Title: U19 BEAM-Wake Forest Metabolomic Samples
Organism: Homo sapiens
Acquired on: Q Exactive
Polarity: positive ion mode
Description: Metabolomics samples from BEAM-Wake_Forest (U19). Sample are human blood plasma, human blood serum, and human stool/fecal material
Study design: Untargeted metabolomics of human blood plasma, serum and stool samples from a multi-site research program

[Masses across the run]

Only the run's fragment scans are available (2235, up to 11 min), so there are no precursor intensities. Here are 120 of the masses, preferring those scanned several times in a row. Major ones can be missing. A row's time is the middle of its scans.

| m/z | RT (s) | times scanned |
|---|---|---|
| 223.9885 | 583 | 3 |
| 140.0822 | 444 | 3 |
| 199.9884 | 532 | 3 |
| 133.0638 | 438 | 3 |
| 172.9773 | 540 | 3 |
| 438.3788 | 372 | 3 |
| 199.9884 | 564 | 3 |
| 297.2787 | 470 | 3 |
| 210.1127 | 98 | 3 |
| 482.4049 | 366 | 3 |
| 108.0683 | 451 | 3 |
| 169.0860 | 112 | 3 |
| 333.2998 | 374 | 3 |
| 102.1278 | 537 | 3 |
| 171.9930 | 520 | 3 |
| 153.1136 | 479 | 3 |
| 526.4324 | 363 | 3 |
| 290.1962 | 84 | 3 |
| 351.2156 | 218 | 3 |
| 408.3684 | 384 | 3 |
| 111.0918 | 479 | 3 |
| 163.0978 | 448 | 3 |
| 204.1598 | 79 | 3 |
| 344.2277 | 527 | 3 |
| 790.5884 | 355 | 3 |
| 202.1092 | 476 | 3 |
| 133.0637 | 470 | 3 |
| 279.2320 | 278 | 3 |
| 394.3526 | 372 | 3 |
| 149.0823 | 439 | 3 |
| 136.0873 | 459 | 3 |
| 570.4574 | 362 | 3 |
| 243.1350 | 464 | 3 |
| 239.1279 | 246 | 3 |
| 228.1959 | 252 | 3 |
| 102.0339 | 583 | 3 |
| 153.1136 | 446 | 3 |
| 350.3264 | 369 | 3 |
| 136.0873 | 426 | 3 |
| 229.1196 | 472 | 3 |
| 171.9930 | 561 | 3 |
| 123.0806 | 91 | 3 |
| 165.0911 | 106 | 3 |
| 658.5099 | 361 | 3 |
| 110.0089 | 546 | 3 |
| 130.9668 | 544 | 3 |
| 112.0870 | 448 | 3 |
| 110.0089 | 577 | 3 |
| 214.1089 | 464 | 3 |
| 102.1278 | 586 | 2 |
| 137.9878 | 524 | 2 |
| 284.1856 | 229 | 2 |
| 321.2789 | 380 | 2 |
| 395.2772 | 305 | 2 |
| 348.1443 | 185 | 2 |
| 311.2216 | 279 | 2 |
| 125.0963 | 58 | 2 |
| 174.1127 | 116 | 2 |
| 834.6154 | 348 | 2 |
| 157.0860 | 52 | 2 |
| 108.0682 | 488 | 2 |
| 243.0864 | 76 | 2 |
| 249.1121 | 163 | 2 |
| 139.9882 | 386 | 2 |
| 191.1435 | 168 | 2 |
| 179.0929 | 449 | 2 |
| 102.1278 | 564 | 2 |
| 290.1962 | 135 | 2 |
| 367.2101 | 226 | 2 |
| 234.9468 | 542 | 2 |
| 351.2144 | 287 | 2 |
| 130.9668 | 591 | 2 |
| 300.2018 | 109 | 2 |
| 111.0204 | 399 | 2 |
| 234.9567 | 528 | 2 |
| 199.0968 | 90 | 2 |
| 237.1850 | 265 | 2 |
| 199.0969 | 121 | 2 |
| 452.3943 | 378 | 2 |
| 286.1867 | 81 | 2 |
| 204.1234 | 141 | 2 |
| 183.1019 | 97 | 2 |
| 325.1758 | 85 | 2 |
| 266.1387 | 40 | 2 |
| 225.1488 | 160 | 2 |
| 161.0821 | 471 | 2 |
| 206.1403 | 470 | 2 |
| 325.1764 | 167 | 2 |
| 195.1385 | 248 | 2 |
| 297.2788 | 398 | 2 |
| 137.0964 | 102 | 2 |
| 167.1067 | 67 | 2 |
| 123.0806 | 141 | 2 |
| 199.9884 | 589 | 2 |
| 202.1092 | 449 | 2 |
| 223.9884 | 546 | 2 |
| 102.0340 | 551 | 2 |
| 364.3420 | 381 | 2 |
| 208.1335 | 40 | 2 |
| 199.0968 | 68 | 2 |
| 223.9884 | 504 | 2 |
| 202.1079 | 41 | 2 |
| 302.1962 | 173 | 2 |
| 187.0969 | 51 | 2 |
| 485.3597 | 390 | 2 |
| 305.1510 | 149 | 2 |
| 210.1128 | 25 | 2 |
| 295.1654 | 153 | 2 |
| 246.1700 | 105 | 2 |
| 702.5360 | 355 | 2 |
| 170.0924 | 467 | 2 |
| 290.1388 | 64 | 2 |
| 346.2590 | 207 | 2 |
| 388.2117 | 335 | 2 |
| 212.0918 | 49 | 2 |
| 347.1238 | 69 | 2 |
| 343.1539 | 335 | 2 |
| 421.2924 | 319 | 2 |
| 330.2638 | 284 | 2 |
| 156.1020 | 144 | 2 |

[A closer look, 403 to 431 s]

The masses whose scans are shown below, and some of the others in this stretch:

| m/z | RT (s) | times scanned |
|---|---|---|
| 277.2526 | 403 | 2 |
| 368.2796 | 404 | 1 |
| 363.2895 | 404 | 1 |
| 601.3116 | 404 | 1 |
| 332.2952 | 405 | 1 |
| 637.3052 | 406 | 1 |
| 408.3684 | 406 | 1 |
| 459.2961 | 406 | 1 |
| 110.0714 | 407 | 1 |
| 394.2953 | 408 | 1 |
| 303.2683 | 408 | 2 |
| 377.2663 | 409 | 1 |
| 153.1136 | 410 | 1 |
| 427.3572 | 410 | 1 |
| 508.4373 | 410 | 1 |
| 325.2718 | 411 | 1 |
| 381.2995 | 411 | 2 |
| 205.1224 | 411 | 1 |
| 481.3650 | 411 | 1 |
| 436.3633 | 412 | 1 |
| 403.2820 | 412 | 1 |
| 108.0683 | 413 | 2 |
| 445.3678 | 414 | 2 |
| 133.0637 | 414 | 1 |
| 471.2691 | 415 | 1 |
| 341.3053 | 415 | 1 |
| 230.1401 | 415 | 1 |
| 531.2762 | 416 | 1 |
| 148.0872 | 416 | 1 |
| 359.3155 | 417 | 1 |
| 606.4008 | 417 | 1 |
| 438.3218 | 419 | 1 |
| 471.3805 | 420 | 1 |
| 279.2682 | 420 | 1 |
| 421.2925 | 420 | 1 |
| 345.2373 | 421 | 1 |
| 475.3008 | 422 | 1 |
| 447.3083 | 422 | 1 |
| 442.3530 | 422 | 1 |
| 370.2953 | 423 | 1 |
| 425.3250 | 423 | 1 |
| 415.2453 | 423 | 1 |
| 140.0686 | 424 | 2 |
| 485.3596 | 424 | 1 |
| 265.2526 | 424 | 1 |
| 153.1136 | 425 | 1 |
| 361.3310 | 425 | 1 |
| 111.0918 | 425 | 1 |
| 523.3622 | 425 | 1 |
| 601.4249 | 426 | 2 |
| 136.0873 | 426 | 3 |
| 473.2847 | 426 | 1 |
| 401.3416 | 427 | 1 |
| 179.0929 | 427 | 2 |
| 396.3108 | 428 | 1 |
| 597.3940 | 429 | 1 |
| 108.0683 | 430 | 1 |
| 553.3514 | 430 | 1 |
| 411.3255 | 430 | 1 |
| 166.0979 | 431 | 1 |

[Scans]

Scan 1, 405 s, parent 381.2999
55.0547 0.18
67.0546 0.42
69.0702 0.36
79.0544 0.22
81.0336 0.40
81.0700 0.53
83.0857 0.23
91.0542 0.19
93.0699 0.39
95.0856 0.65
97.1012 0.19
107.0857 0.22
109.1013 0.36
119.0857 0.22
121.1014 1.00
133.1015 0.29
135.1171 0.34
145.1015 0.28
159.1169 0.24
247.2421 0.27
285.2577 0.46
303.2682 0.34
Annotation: Ion formula C23H41O4+; adduct and structure open. Confidence 1.00.

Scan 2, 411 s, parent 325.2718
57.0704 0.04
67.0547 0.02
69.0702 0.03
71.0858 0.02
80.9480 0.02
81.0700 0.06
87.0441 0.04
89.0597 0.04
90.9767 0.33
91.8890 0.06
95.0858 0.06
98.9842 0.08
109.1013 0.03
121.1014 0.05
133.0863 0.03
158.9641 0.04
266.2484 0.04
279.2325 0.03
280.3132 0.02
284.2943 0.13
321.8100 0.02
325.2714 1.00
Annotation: Best ion formula, uncertain: C18H38NaO3+. This ion alone may not settle the call.

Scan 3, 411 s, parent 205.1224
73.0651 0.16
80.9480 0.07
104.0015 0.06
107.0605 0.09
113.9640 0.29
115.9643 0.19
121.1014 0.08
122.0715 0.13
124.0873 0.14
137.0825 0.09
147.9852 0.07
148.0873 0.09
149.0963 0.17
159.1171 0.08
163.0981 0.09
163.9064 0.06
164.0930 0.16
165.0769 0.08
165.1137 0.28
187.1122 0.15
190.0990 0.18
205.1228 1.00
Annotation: Mass differences fit H2O to 187.1122, CH2O2 to 159.1171. Best ion formula, uncertain: C13H17O2+.

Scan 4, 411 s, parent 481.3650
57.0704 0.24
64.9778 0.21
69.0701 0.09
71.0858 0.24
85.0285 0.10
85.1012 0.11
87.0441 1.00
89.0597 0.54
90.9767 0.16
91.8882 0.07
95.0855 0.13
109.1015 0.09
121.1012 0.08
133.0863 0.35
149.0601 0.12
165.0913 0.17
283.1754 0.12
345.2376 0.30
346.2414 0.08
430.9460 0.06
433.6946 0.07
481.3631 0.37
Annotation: Best ion formula, uncertain: C30H50NaO3+. This ion alone may not settle the call. Confidence 0.80.

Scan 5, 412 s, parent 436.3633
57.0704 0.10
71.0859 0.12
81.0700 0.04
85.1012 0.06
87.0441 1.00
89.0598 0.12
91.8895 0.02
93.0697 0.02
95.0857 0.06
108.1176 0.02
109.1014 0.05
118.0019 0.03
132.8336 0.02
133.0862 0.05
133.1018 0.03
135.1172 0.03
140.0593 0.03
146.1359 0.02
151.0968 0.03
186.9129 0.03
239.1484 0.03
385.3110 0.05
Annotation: Ion C23H50NO6+, likely [M+NH4]+ of C23H46O6; structure open. Confidence 0.81.
Ranked candidates for C23H46O6 [M+NH4]+: 2-[2-[2-(2-tridecoxyethoxy)ethoxy]ethoxy]ethyl acetate, CCCCCCCCCCCCCOCCOCCOCCOCCOC(C)=O 48%; something else 52%

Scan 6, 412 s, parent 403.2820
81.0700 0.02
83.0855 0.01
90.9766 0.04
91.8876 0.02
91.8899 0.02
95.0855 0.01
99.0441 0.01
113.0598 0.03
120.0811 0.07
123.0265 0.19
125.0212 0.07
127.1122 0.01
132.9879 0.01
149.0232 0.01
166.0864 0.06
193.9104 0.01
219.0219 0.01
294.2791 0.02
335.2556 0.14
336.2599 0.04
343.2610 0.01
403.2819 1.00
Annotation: By mass alone: 149.0232 C8H5O3+, 120.0811 C8H10N+, 113.0598 C6H9O2+, 99.0441 C5H7O2+, 81.0700 C6H9+.

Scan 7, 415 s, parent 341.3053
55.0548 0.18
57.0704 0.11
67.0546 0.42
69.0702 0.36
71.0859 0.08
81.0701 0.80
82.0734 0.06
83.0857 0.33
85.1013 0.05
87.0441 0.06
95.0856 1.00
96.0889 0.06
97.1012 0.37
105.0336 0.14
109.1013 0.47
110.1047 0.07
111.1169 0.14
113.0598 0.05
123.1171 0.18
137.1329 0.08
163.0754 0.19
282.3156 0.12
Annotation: Level 3: related to FA 22:1, with +O -CH2 (+1.9793 Da). Ion C21H41O3+, neutral C21H40O3. The formula is firmer than the structure.

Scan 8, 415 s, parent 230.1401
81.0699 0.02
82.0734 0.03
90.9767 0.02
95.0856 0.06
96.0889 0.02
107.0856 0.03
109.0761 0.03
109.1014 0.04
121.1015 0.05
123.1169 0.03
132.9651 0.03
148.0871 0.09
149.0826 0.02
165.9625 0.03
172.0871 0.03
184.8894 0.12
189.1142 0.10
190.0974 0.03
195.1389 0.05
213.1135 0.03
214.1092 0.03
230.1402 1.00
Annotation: Mass differences fit NH3 to 213.1135. Best ion formula, uncertain: C12H16N5+. This scan alone may not settle the call. Confidence 0.71.

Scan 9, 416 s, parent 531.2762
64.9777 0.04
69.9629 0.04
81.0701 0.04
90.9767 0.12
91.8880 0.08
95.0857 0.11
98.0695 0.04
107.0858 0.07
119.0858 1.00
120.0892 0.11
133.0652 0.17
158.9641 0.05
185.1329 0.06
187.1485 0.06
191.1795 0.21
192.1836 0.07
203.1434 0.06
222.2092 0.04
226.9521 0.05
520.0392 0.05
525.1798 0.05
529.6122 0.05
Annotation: By mass alone: 119.0858 C9H11+, 107.0858 C8H11+, 95.0857 C7H11+. Formula candidates: C21H43N2O13+, score 0.12.

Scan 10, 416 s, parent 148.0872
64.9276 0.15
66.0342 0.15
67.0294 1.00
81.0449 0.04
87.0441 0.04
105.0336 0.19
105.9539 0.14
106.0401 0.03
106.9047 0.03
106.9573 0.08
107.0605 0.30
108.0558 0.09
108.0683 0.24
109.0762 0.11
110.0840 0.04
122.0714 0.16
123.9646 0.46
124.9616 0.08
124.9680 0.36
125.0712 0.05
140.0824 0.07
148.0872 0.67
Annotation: Best ion formula, uncertain: C8H10N3+. Confidence 0.88.

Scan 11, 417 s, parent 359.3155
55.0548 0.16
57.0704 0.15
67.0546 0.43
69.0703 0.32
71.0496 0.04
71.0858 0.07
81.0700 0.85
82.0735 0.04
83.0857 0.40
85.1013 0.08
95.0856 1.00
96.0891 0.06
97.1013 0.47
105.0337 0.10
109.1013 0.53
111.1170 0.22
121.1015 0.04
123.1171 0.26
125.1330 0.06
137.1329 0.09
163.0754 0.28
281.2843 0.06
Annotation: Ion C21H43O4+, likely [M+H]+ of C21H42O4; structure open. Confidence 0.97. Likely class: Fatty Acyls.

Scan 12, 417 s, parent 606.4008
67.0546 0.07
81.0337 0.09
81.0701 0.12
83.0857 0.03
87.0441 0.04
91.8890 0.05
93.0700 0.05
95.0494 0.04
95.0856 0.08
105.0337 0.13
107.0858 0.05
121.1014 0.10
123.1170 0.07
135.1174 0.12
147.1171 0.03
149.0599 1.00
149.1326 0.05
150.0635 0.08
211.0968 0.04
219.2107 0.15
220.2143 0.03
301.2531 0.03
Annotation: Best ion formula, uncertain: C34H56NO8+. Confidence 0.51.

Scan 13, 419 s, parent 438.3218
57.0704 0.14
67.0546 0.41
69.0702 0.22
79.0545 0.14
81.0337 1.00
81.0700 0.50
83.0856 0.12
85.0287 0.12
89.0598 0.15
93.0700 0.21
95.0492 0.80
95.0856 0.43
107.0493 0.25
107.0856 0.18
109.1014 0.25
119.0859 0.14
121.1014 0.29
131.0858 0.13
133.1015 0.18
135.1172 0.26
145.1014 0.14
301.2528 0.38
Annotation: Ion formula C25H44NO5+; adduct and structure open. Confidence 0.95.

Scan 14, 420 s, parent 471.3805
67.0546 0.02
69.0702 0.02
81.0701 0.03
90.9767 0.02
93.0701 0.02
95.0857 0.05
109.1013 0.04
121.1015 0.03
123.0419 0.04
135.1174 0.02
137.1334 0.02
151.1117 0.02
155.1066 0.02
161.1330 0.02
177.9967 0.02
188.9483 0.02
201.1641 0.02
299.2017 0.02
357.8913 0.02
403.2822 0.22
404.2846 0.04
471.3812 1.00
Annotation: By mass alone: 161.1330 C12H17+, 121.1015 C9H13+, 109.1013 C8H13+, 95.0857 C7H11+, 81.0701 C6H9+.

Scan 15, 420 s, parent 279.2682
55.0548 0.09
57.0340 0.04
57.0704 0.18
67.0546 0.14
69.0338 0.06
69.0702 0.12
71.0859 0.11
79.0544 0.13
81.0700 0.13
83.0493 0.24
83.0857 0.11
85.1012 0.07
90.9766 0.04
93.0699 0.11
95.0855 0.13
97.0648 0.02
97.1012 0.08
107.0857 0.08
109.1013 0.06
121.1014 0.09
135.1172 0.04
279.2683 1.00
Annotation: Ion formula C19H35O+; adduct and structure open. Confidence 0.99.
Ranked candidates for C19H34O [M+H]+: nonadec-1-yn-4-one, C#CCC(=O)CCCCCCCCCCCCCCC 7%; C#CC(O)C=CCCCCCCCCCCCCCC (in silico) 5%; something else 88%

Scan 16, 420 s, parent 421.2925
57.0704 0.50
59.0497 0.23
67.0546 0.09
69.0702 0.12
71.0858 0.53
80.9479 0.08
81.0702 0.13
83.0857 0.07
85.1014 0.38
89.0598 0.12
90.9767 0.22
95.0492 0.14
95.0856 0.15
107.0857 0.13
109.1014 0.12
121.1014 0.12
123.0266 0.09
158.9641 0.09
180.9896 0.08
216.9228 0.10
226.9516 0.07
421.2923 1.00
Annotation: Best ion formula, uncertain: C23H42NaO5+. This ion alone may not settle the call. Confidence 0.71.

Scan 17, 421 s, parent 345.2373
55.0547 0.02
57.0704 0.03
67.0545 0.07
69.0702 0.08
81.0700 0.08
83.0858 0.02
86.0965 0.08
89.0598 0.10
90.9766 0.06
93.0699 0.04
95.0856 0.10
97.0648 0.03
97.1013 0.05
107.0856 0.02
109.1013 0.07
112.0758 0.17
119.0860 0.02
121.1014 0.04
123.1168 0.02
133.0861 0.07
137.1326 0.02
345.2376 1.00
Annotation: By mass alone: 112.0758 C6H10NO+, 95.0856 C7H11+, 89.0598 C4H9O2+, 86.0965 C5H12N+, 69.0702 C5H9+.

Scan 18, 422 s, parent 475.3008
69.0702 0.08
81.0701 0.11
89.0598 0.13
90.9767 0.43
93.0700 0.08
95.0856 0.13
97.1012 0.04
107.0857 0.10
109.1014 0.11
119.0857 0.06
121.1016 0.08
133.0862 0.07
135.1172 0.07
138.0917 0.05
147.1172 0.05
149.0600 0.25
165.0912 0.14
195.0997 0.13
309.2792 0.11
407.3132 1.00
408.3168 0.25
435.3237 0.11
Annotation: By mass alone: 165.0912 C10H13O2+, 109.1014 C8H13+, 95.0856 C7H11+, 89.0598 C4H9O2+, 81.0701 C6H9+.

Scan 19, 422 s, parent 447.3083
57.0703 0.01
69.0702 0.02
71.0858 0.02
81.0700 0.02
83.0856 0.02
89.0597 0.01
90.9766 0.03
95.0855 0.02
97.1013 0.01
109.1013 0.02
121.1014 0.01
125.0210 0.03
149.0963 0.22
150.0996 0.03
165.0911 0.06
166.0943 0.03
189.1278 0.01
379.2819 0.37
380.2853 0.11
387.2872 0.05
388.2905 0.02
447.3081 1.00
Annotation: Ion C25H44NaO5+, likely [M+Na]+ of C25H44O5; structure open. This ion alone may not settle the call. Confidence 0.91.

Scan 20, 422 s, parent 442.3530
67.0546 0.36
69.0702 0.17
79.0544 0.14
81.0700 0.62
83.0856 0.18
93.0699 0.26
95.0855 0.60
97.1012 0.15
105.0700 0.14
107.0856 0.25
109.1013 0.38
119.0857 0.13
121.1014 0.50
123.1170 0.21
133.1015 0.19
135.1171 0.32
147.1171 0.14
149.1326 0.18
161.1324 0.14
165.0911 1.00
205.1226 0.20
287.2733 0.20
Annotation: Appears at about the same time as scan 19, and together they fit one molecule, C25H44O5, as [M+Na]+ there and [M+NH4]+ here. That would make the ion C25H48NO5+.

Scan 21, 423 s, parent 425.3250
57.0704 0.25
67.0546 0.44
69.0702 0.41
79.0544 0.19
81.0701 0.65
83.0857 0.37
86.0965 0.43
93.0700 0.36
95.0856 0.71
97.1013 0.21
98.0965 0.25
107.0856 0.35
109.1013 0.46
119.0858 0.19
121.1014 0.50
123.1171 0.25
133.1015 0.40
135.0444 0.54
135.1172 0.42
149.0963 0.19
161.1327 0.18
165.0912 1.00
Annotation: Elutes with scan 19, and the two masses fit one molecule, C25H44O5, as [M+Na]+ there and [M+H]+ here. Without that clue: By mass alone: 121.1014 C9H13+, 109.1013 C8H13+, 95.0856 C7H11+, 81.0701 C6H9+, 67.0546 C5H7+.

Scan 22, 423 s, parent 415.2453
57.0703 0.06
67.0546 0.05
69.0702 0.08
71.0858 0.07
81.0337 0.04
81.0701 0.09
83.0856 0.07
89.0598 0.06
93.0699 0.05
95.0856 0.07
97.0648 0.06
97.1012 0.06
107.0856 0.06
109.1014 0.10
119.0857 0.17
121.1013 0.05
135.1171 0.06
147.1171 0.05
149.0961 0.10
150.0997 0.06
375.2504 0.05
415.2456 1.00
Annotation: Best ion formula, uncertain: C23H36NaO5+. Confidence 0.51.

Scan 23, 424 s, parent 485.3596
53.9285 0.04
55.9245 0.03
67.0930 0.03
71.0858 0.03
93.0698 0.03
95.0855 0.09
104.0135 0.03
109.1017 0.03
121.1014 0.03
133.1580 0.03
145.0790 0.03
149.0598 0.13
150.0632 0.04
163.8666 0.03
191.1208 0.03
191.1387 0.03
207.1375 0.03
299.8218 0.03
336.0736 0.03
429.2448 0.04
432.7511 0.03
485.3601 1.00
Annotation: Ion formula C29H50NaO4+; adduct and structure open. This ion alone may not settle the call.

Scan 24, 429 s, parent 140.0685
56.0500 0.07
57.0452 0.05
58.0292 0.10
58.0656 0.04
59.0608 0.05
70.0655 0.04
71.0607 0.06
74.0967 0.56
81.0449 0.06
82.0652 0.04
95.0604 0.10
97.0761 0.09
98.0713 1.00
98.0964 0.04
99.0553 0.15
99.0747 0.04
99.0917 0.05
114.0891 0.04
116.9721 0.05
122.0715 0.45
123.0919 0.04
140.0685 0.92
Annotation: By mass alone: 99.0553 C4H7N2O+, 98.0713 C4H8N3+, 95.0604 C5H7N2+, 58.0292 C2H4NO+, 56.0500 C3H6N+.

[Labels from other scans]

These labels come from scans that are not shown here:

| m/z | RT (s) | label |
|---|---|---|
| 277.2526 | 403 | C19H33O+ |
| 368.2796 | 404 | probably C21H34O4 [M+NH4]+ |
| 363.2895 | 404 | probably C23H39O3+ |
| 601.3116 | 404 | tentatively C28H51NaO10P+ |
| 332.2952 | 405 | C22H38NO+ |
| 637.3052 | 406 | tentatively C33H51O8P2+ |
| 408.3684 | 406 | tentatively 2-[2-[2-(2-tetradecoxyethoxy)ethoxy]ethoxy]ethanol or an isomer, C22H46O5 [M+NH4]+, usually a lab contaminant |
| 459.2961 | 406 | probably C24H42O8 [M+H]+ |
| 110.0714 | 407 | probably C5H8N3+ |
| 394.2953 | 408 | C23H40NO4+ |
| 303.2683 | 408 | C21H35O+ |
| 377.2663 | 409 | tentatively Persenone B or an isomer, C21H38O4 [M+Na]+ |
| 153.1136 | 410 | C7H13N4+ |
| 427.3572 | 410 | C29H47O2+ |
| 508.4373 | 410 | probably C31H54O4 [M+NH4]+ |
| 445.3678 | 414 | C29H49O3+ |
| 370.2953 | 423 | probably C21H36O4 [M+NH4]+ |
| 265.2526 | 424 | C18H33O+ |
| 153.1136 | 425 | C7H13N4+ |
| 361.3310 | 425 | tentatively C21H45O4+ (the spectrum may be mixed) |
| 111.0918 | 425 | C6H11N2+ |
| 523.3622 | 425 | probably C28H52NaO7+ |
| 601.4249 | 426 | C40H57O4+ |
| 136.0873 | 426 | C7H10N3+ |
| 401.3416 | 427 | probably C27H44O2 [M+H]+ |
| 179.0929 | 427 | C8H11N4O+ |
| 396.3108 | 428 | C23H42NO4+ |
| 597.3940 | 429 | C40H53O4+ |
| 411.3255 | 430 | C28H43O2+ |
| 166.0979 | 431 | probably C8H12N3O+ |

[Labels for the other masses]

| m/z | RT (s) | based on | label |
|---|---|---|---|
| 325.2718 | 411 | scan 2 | tentatively C18H38NaO3+ |
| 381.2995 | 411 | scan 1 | C23H41O4+ |
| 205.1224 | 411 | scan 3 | tentatively C13H17O2+ |
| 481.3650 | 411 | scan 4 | tentatively C30H50NaO3+ |
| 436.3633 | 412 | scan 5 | probably C23H46O6 [M+NH4]+ |
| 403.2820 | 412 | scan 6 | unassigned |
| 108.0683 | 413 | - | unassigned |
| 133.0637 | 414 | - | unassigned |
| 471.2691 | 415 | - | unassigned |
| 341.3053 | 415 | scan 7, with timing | probably [M+H-H2O]+ of the molecule that gives 359.3155 (C21H42O4) |
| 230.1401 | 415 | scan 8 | tentatively C12H16N5+ |
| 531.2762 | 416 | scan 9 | unassigned |
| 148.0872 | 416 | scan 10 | tentatively C8H10N3+ |
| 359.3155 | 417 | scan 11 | probably C21H42O4 [M+H]+ |
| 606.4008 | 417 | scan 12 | tentatively C34H56NO8+ |
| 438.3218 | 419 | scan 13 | C25H44NO5+ |
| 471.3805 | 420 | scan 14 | unassigned |
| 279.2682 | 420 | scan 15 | C19H35O+ |
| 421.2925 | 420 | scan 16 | tentatively C23H42NaO5+ |
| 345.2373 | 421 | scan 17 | unassigned |
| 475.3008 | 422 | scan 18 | unassigned |
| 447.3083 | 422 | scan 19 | probably C25H44O5 [M+Na]+ |
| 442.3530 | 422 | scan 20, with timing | probably [M+NH4]+ of the molecule that gives 447.3083 (C25H44O5) |
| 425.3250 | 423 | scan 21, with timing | probably [M+H]+ of the molecule that gives 447.3083 (C25H44O5) |
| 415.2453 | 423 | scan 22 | tentatively C23H36NaO5+ |
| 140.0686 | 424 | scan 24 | unassigned |
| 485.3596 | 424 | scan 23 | probably C29H50NaO4+ |
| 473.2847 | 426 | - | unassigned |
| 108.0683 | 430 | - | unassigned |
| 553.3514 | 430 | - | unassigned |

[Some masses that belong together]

- At 417 s, 2 masses probably come from one molecule, C21H42O4: 359.3155 [M+H]+ and 341.3053 [M+H-H2O]+.
- At 422 s, 3 masses probably come from one molecule, C25H44O5: 447.3083 [M+Na]+, 425.3250 [M+H]+ and 442.3530 [M+NH4]+.